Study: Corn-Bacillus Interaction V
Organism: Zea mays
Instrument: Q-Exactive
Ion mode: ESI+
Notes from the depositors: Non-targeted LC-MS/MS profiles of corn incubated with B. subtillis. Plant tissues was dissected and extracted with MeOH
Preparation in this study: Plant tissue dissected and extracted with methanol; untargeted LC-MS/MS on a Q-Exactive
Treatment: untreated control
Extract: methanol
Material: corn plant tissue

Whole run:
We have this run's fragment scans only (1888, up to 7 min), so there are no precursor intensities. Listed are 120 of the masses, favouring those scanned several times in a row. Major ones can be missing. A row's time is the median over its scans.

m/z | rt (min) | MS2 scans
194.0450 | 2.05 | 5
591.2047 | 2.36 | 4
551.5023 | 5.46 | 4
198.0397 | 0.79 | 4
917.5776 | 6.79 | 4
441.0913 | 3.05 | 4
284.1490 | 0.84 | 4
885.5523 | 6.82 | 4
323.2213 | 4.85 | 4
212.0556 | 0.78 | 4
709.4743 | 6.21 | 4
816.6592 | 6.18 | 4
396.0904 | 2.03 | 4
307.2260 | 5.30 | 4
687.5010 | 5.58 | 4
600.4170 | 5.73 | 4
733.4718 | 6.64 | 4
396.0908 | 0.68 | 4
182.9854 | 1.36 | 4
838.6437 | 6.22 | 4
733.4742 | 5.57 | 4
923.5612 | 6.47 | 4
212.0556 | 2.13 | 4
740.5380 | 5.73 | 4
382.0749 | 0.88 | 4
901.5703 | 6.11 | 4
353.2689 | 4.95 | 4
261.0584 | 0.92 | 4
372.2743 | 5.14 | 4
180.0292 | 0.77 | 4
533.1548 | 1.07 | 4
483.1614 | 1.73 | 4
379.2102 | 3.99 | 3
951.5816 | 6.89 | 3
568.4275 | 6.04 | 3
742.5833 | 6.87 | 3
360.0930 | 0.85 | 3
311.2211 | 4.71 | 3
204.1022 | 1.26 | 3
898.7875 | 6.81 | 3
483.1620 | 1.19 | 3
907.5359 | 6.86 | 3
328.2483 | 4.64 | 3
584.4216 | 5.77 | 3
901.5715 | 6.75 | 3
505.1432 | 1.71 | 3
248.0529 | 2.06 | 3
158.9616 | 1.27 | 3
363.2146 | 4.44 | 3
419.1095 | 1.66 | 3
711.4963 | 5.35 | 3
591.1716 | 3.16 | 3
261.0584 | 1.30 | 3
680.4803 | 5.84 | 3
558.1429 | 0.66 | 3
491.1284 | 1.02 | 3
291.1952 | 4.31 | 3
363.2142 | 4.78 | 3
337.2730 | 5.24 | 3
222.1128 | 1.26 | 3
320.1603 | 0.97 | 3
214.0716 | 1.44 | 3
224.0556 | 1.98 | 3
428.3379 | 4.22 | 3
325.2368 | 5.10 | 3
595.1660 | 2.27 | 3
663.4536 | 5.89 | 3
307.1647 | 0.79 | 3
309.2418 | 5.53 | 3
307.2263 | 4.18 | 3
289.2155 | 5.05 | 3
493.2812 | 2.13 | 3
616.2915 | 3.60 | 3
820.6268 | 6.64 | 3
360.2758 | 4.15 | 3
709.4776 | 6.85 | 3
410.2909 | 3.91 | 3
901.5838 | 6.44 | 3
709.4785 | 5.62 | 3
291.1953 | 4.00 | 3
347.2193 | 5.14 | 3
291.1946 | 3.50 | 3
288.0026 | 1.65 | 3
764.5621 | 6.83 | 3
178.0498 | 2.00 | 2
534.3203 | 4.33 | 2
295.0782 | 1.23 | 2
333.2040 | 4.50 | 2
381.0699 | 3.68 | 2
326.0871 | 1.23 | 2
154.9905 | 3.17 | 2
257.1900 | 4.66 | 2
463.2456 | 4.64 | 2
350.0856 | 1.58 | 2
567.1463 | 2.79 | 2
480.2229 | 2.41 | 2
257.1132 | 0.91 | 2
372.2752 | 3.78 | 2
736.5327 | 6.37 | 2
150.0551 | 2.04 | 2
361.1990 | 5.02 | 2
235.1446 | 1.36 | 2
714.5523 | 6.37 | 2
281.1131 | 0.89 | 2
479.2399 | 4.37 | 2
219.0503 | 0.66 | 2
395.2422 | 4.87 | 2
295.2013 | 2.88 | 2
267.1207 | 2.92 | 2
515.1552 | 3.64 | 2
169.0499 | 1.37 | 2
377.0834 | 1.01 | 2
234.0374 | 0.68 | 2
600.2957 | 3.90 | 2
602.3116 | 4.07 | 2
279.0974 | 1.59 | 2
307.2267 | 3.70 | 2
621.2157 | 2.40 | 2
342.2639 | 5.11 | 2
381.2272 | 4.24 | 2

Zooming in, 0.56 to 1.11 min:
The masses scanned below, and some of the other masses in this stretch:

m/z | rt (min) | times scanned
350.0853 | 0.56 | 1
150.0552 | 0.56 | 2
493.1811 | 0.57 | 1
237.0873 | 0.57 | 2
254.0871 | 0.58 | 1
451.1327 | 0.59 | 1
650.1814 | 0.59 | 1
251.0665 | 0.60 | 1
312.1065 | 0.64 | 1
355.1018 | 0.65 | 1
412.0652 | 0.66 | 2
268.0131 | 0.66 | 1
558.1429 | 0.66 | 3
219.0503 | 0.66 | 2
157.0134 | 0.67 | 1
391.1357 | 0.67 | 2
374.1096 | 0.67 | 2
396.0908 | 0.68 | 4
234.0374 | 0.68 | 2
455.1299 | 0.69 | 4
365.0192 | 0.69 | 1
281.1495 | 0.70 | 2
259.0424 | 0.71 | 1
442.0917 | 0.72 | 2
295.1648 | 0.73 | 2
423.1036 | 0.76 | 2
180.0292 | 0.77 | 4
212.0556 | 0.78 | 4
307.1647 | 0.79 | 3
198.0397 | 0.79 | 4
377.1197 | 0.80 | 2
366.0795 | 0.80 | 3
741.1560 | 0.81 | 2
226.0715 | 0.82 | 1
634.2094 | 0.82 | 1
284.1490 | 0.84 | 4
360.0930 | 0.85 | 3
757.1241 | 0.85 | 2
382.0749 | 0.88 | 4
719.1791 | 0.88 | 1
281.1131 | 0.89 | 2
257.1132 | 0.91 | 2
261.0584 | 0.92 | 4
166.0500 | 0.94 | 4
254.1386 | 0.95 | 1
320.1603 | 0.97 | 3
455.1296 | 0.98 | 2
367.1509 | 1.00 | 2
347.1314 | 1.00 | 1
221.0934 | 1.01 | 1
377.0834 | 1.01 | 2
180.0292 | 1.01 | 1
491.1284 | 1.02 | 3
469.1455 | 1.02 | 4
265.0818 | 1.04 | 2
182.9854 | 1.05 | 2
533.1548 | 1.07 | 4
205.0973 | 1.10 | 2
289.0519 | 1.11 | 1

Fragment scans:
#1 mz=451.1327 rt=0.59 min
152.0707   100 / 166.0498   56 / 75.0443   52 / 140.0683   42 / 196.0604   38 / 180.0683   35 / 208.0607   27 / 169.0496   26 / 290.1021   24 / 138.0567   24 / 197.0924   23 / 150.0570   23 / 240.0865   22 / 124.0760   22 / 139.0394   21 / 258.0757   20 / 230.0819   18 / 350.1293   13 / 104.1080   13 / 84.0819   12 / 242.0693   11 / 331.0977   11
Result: Low-mass fragments fit 104.1080 C5H14NO+, 84.0819 C5H10N+, 75.0443 C3H7O2+.

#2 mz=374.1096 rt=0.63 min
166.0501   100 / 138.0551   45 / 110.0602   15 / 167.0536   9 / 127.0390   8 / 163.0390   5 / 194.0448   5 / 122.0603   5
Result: [M+H]+ of C15H19NO10; probably DIMBOA + O-Hex, COc1ccc2c(c1)OC(OC1OC(CO)C(O)C(O)C1O)C(=O)N2O or a near isomer. (p = 0.72).
Peak assignments: 110.0602 = C6H8NO+; 122.0603 = C7H8NO+; 127.0390 = C6H7O3+; 138.0551 = C7H8NO2+; 163.0390 = C9H7O3+; 166.0501 = C8H8NO3+; 194.0448 = C9H8NO4+

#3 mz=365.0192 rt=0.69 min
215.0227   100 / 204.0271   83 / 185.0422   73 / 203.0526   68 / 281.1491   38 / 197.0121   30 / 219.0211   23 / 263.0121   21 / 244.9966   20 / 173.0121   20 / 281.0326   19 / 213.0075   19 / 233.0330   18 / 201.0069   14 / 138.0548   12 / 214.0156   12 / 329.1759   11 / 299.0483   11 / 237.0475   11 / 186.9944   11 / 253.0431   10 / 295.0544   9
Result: Candidate ion formulas, none certain: C12H14ClN2O7S+, score 0.09.

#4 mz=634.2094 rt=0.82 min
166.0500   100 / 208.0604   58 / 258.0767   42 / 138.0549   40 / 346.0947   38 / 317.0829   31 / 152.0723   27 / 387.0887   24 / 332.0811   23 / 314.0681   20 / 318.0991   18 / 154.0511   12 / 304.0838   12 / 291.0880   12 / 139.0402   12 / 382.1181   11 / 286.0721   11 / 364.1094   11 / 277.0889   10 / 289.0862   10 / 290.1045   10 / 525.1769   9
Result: Candidate ion formulas, none certain: C37H32NO9+, score 0.16.

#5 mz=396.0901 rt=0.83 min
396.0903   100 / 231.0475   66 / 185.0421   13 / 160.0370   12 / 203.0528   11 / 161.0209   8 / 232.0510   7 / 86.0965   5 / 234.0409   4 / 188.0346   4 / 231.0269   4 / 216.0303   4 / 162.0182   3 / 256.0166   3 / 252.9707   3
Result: This mass peaks at the same time as that of scan 2, and together they fit one molecule, C15H19NO10, as [M+H]+ there and [M+Na]+ here. [M+Na]+ of C15H19NO10; a weak lead is DIMBOA + O-Hex, COc1ccc2c(c1)OC(OC1OC(CO)C(O)C(O)C1O)C(=O)N2O or something close to it. A better scan would help confirm this. (p = 0.62).
Peak assignments: 86.0965 = C5H12N+; 160.0370 = C7H7NNaO2+; 161.0209 = C7H6NaO3+; 185.0421 = C6H10NaO5+; 188.0346 = C10H6NO3+; 203.0528 = C6H12NaO6+; 216.0303 = C11H6NO4+; 231.0269 = C10H8NaO5+; 231.0475 = C7H12NaO7+; 234.0409 = C11H8NO5+; 396.0903 = precursor

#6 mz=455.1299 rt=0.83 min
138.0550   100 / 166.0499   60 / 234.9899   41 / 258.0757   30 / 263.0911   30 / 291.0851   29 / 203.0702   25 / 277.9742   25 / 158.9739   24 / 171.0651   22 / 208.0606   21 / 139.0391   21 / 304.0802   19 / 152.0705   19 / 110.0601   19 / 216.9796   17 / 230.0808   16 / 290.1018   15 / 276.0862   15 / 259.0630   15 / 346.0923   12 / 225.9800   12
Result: Candidate ion formulas, none certain: C16H27N2O11S+, score 0.10.

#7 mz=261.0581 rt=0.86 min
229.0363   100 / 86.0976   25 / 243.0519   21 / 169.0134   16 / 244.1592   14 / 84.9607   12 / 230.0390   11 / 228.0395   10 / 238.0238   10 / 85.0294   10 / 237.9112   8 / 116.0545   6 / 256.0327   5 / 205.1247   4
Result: Low-mass fragments fit 85.0294 C4H5O2+.

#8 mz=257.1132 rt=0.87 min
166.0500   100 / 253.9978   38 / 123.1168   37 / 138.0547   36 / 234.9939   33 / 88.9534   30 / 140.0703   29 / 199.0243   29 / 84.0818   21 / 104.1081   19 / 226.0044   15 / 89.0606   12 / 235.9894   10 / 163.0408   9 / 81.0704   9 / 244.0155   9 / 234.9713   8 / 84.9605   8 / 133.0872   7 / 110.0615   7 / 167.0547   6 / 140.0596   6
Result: Best ion formula, uncertain: C11H17N2O5+. A better scan would help confirm this. (p = 0.75).
Peak assignments: 81.0704 = C6H9+; 84.0818 = C5H10N+; 89.0606 = C4H9O2+; 104.1081 = C5H14NO+; 123.1168 = C9H15+; 138.0547 = C7H8NO2+; 140.0703 = C7H10NO2+; 166.0500 = C8H8NO3+ (loss of C3H9NO2)

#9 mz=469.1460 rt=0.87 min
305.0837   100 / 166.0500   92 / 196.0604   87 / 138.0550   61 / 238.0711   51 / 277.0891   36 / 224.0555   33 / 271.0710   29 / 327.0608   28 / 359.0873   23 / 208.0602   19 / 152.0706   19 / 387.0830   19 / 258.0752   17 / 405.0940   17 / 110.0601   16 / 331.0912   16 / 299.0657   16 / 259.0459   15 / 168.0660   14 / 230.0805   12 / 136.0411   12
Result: Candidate ion formulas, none certain: C20H25N2O11+, score 0.21.

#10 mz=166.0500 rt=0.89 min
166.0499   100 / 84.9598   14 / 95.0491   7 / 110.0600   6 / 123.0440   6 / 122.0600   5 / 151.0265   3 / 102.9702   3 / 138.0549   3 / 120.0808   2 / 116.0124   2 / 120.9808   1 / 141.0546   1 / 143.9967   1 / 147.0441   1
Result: Ion formula C8H8NO3+; adduct and structure open. May be an in-source fragment. (p = 1.00).
Peak assignments: 95.0491 = C6H7O+ (loss of C2HNO2); 110.0600 = C6H8NO+ (loss of C2O2); 122.0600 = C7H8NO+ (loss of CO2); 123.0440 = C7H7O2+ (loss of HNCO); 138.0549 = C7H8NO2+ (loss of CO); 151.0265 = C7H5NO3+•; 166.0499 = precursor

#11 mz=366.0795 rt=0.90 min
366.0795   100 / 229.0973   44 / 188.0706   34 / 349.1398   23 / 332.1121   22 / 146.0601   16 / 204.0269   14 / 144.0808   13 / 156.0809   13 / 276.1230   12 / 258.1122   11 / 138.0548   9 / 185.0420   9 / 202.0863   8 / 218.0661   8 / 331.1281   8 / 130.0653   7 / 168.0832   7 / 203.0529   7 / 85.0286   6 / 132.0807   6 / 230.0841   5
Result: Reads as calcium adduct ion (CaC14H20N3O4S+). (p = 0.62)

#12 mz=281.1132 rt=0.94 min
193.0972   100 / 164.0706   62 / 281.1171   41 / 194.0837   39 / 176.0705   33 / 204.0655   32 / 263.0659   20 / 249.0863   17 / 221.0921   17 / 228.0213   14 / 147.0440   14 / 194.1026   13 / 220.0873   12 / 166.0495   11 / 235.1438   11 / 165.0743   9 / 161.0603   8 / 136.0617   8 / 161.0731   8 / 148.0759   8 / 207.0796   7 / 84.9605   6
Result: Best ion formula, uncertain: C13H17N2O5+. (p = 0.61).
Peak assignments: 136.0617 = C4H10NO4+; 147.0440 = C9H7O2+; 148.0759 = C9H10NO+; 161.0603 = C10H9O2+; 164.0706 = C9H10NO2+; 166.0495 = C8H8NO3+; 176.0705 = C10H10NO2+; 193.0972 = C10H13N2O2+ (loss of C3H4O3); 204.0655 = C11H10NO3+ (loss of C2H7NO2); 221.0921 = C11H13N2O3+ (loss of C2H4O2); 249.0863 = C12H13N2O4+ (loss of CH4O)

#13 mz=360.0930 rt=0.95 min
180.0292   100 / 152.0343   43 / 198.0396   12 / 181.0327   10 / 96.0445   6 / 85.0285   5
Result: [M+H]+ of C14H17NO10; a weak lead is TRIBOA-glucoside, O=C1C(OC2OC(CO)C(O)C(O)C2O)Oc2cc(O)ccc2N1O or something close to it. (p = 0.54).
Peak assignments: 85.0285 = C4H5O2+; 96.0445 = C5H6NO+; 152.0343 = C7H6NO3+; 180.0292 = C8H6NO4+; 198.0396 = C8H8NO5+

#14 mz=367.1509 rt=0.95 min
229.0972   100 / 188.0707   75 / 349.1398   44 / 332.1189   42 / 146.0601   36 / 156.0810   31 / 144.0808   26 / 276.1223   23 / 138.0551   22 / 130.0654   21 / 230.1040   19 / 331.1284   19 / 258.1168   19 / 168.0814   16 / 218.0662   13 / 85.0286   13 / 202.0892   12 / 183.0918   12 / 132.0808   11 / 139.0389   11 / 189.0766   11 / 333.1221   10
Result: [M+H]+ of C17H22N2O7; probably 1-beta-D-Glucopyranosyl-L-tryptophan, NC(Cc1cn(C2OC(CO)C(O)C(O)C2O)c2ccccc12)C(=O)O or a near isomer. (p = 0.84).
Peak assignments: 85.0286 = C4H5O2+; 130.0654 = C9H8N+; 132.0808 = C9H10N+; 138.0551 = C7H8NO2+; 139.0389 = C7H7O3+; 144.0808 = C10H10N+; 146.0601 = C9H8NO+; 156.0810 = C11H10N+; 168.0814 = C12H10N+; 183.0918 = C12H11N2+; 188.0707 = C11H10NO2+; 218.0662 = C8H12NO6+; 229.0972 = C13H13N2O2+; 230.1040 = C10H16NO5+; 276.1223 = C15H18NO4+ (loss of C2H5NO3); 331.1284 = C17H19N2O5+ (loss of 2 H2O); 349.1398 = C17H21N2O6+ (loss of H2O)

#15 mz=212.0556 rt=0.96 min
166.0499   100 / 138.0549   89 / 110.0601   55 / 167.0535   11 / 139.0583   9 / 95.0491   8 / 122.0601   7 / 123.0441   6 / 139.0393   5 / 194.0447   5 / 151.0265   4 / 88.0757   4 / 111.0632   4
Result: [M+H]+ of C9H9NO5, probably DIMBOA, COc1ccc2c(c1)OC(O)C(=O)N2O. (p = 0.78). Class: Benzoxazines.
Chance of each structure for C9H9NO5 [M+H]+: DIMBOA, COc1ccc2c(c1)OC(O)C(=O)N2O (0.78); not listed (0.22)
Peak assignments: 95.0491 = C6H7O+; 110.0601 = C6H8NO+; 122.0601 = C7H8NO+ (loss of C2H2O4); 123.0441 = C7H7O2+ (loss of C2H3NO3); 138.0549 = C7H8NO2+ (loss of C2H2O3); 139.0393 = C7H7O3+ (loss of C2H3NO2); 166.0499 = C8H8NO3+ (loss of CH2O2); 194.0447 = C9H8NO4+ (loss of H2O)

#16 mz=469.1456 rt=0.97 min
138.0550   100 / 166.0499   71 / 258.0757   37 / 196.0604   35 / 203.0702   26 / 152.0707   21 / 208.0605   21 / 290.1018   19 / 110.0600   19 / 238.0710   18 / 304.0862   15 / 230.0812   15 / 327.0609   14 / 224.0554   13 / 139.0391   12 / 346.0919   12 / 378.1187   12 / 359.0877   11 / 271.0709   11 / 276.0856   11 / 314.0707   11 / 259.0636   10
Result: Candidate ion formulas, none certain: C20H25N2O11+, score 0.20.

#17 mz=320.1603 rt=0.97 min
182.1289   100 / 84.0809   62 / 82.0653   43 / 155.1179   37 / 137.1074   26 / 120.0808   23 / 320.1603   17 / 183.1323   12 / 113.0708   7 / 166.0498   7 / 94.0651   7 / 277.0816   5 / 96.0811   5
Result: Low-mass fragments fit 137.1074 C8H13N2+, 120.0808 C8H10N+, 113.0708 C5H9N2O+, 94.0651 C6H8N+, 84.0809 C5H10N+, 82.0653 C5H8N+. Candidate ion formulas, none certain: C16H22N3O4+, score 0.47.

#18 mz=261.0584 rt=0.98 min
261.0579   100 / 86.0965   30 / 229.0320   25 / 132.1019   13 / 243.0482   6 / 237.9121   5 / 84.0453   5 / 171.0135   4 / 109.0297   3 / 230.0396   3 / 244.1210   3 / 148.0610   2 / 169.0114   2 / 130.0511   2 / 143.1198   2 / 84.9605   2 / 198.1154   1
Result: Precursor loses H2O to 243.0482, CH4O to 229.0320. Low-mass fragments fit 84.0453 C4H6NO+.

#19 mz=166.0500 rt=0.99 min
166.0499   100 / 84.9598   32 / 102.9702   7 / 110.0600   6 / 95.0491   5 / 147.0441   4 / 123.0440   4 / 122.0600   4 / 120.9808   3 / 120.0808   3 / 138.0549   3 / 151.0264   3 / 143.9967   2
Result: Ion formula C8H8NO3+; adduct and structure open. May be an in-source fragment.

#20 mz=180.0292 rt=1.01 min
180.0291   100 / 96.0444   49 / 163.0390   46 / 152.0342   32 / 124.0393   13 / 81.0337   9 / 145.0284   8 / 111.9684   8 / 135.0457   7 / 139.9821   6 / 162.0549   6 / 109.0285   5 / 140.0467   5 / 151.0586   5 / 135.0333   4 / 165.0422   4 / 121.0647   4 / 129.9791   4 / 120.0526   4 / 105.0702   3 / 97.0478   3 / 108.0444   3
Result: Ion formula C8H6NO4+; adduct and structure open. A better scan would help confirm this. (p = 0.96).
Chance of each structure: 7-hydroxy-4H-1,4-benzoxazine-2,3-dione, O=c1[nH]c2ccc(O)cc2oc1=O as [M+H]+ (0.08); TRIBOA, O=C1C(O)Oc2cc(O)ccc2N1O as [M+H-H2O]+ (0.05); not listed (0.87)
Peak assignments: 81.0337 = C5H5O+ (loss of C3HNO3); 96.0444 = C5H6NO+ (loss of C3O3); 108.0444 = C6H6NO+ (loss of C2O3); 109.0285 = C6H5O2+ (loss of C2HNO2); 124.0393 = C6H6NO2+ (loss of C2O2); 152.0342 = C7H6NO3+ (loss of CO); 180.0291 = precursor

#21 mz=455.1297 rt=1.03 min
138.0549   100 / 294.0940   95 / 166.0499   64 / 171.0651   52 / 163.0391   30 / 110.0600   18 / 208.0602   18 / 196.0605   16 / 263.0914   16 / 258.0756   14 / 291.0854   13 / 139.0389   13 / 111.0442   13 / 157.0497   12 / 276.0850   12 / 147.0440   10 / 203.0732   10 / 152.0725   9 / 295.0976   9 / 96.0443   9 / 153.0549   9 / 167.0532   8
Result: Candidate ion formulas, none certain: C19H23N2O11+, score 0.25.

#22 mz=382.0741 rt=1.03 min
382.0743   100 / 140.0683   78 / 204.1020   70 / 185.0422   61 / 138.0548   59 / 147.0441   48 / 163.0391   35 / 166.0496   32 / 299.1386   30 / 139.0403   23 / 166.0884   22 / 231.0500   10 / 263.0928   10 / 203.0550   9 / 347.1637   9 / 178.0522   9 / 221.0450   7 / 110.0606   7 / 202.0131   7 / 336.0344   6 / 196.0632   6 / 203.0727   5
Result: Elutes with scan 13, and the two masses fit one molecule, C14H17NO10, as [M+H]+ there and [M+Na]+ here. So this ion is probably C14H17NNaO10+.
Peak assignments: 110.0606 = C6H8NO+; 138.0548 = C7H8NO2+; 139.0403 = C8H6NNa+•; 140.0683 = C5H11NNaO2+; 147.0441 = C9H7O2+; 163.0391 = C9H7O3+; 166.0496 = C8H8NO3+; 185.0422 = C6H10NaO5+; 203.0550 = C8H11O6+; 221.0450 = C11H9O5+; 231.0500 = C9H11O7+; 336.0344 = C12H11NNaO9+ (loss of C2H6O); 382.0743 = precursor

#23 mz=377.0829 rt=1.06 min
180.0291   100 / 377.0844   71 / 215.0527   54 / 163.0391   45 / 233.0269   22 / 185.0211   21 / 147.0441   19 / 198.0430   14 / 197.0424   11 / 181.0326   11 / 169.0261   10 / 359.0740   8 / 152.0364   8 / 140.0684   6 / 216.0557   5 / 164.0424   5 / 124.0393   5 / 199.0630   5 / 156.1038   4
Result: Best ion formula, uncertain: C16H18NaO9+. (p = 0.83).
Peak assignments: 147.0441 = C9H7O2+; 163.0391 = C9H7O3+; 169.0261 = C9H6NaO2+; 185.0211 = C9H6NaO3+; 197.0424 = C7H10NaO5+; 215.0527 = C7H12NaO6+; 233.0269 = C6H10NaO8+; 359.0740 = C16H16NaO8+ (loss of H2O); 377.0844 = precursor

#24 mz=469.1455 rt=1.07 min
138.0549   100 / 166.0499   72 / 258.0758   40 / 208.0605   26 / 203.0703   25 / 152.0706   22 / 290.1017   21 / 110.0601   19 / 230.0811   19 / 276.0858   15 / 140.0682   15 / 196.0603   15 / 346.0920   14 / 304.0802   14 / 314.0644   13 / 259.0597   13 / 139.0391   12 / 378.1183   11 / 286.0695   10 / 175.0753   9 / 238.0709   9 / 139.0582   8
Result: Candidate ion formulas, none certain: C20H25N2O11+, score 0.16.

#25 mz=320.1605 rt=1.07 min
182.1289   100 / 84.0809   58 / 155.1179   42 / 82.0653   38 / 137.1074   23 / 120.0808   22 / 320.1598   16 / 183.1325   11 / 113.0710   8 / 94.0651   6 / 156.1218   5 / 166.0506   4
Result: Candidate ion formulas, none certain: C16H22N3O4+, score 0.53. Assuming C16H22N3O4+: peaks explained: 182.1289 C9H16N3O+, 166.0506 C8H8NO3+, 155.1179 C8H15N2O+, 137.1074 C8H13N2+, 120.0808 C8H10N+, 113.0710 C5H9N2O+, 94.0651 C6H8N+, 84.0809 C5H10N+, 82.0653 C5H8N+.

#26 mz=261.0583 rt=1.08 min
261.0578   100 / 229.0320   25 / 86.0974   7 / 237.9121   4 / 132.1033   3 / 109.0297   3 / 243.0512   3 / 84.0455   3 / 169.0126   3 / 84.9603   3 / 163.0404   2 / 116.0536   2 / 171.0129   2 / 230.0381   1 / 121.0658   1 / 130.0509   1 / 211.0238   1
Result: Precursor loses CH4O to 229.0320. Low-mass fragments fit 121.0658 C8H9O+.

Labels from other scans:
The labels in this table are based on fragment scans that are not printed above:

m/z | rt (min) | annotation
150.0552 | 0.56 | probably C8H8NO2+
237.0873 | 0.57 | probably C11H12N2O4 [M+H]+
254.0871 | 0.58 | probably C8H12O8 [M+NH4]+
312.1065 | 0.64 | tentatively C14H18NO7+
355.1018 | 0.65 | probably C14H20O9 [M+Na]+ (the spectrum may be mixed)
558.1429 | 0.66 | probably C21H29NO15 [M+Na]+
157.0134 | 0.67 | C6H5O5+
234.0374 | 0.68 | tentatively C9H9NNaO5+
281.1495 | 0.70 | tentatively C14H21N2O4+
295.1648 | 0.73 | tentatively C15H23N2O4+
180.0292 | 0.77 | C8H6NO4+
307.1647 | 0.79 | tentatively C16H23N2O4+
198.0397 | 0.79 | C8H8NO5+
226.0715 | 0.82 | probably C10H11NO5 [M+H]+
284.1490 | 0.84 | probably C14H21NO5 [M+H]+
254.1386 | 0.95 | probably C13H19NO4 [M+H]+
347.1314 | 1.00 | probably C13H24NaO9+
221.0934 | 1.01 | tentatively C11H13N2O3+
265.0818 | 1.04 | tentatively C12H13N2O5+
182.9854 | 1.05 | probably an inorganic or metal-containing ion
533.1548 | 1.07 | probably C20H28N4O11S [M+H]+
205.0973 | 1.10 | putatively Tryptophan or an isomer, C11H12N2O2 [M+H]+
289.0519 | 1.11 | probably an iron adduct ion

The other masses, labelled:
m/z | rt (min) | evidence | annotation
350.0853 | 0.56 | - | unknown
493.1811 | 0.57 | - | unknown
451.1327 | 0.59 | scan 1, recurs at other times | unknown (perhaps background, or a peak's tail)
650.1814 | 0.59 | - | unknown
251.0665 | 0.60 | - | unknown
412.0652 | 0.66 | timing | probably [M+K]+ of the molecule that gives 374.1096 (likely DIMBOA + O-Hex or an isomer)
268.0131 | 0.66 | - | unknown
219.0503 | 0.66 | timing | probably [M+H-H2O]+ of the molecule that gives 254.0871 (C8H12O8)
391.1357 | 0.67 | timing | probably [M+NH4]+ of the molecule that gives 374.1096 (likely DIMBOA + O-Hex or an isomer)
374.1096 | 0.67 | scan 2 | likely DIMBOA + O-Hex or an isomer, C15H19NO10 [M+H]+
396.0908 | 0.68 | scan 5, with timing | probably [M+Na]+ of the molecule that gives 374.1096 (likely DIMBOA + O-Hex or an isomer)
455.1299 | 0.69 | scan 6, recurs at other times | unknown (perhaps background, or a peak's tail)
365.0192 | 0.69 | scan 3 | unknown
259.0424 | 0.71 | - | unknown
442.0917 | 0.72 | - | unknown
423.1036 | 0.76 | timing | probably [2M+H]+ of the molecule that gives 212.0556 (likely DIMBOA)
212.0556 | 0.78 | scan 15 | likely DIMBOA, C9H9NO5 [M+H]+
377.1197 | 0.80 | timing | probably [M+NH4]+ of the molecule that gives 360.0930 (tentatively TRIBOA-glucoside or an isomer)
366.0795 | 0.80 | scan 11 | probably a calcium adduct ion
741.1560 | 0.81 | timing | probably [2M+Na]+ of the molecule that gives 360.0930 (tentatively TRIBOA-glucoside or an isomer)
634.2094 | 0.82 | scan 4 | unknown
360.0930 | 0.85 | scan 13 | tentatively TRIBOA-glucoside or an isomer, C14H17NO10 [M+H]+
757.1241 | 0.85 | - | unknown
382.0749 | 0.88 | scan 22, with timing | probably [M+Na]+ of the molecule that gives 360.0930 (tentatively TRIBOA-glucoside or an isomer)
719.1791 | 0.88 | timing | probably [2M+H]+ of the molecule that gives 360.0930 (tentatively TRIBOA-glucoside or an isomer)
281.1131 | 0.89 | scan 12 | tentatively C13H17N2O5+
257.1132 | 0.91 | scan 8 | tentatively C11H17N2O5+
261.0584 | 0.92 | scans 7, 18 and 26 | unknown
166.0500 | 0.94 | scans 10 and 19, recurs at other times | C8H8NO3+ (perhaps background, or a peak's tail)
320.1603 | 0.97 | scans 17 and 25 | unknown
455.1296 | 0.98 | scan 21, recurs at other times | unknown (perhaps background, or a peak's tail)
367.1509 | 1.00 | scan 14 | likely 1-beta-D-Glucopyranosyl-L-tryptophan or an isomer, C17H22N2O7 [M+H]+
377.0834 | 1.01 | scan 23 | tentatively C16H18NaO9+
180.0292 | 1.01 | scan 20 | probably C8H6NO4+
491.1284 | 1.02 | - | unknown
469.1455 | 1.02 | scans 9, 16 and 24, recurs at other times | unknown (perhaps background, or a peak's tail)

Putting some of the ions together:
- At 0.58 min, 2 masses probably come from one molecule, C8H12O8: 254.0871 [M+NH4]+ and 219.0503 [M+H-H2O]+.
- At 0.67 min, 4 masses probably come from one molecule, likely DIMBOA + O-Hex or an isomer (C15H19NO10): 374.1096 [M+H]+, 396.0908 [M+Na]+, 391.1357 [M+NH4]+ and 412.0652 [M+K]+.
- At 0.78 min, 2 masses probably come from one molecule, likely DIMBOA (C9H9NO5): 212.0556 [M+H]+ and 423.1036 [2M+H]+.
- At 0.85 min, 5 masses probably come from one molecule, tentatively TRIBOA-glucoside or an isomer (C14H17NO10): 360.0930 [M+H]+, 382.0749 [M+Na]+, 377.1197 [M+NH4]+, 719.1791 [2M+H]+ and 741.1560 [2M+Na]+.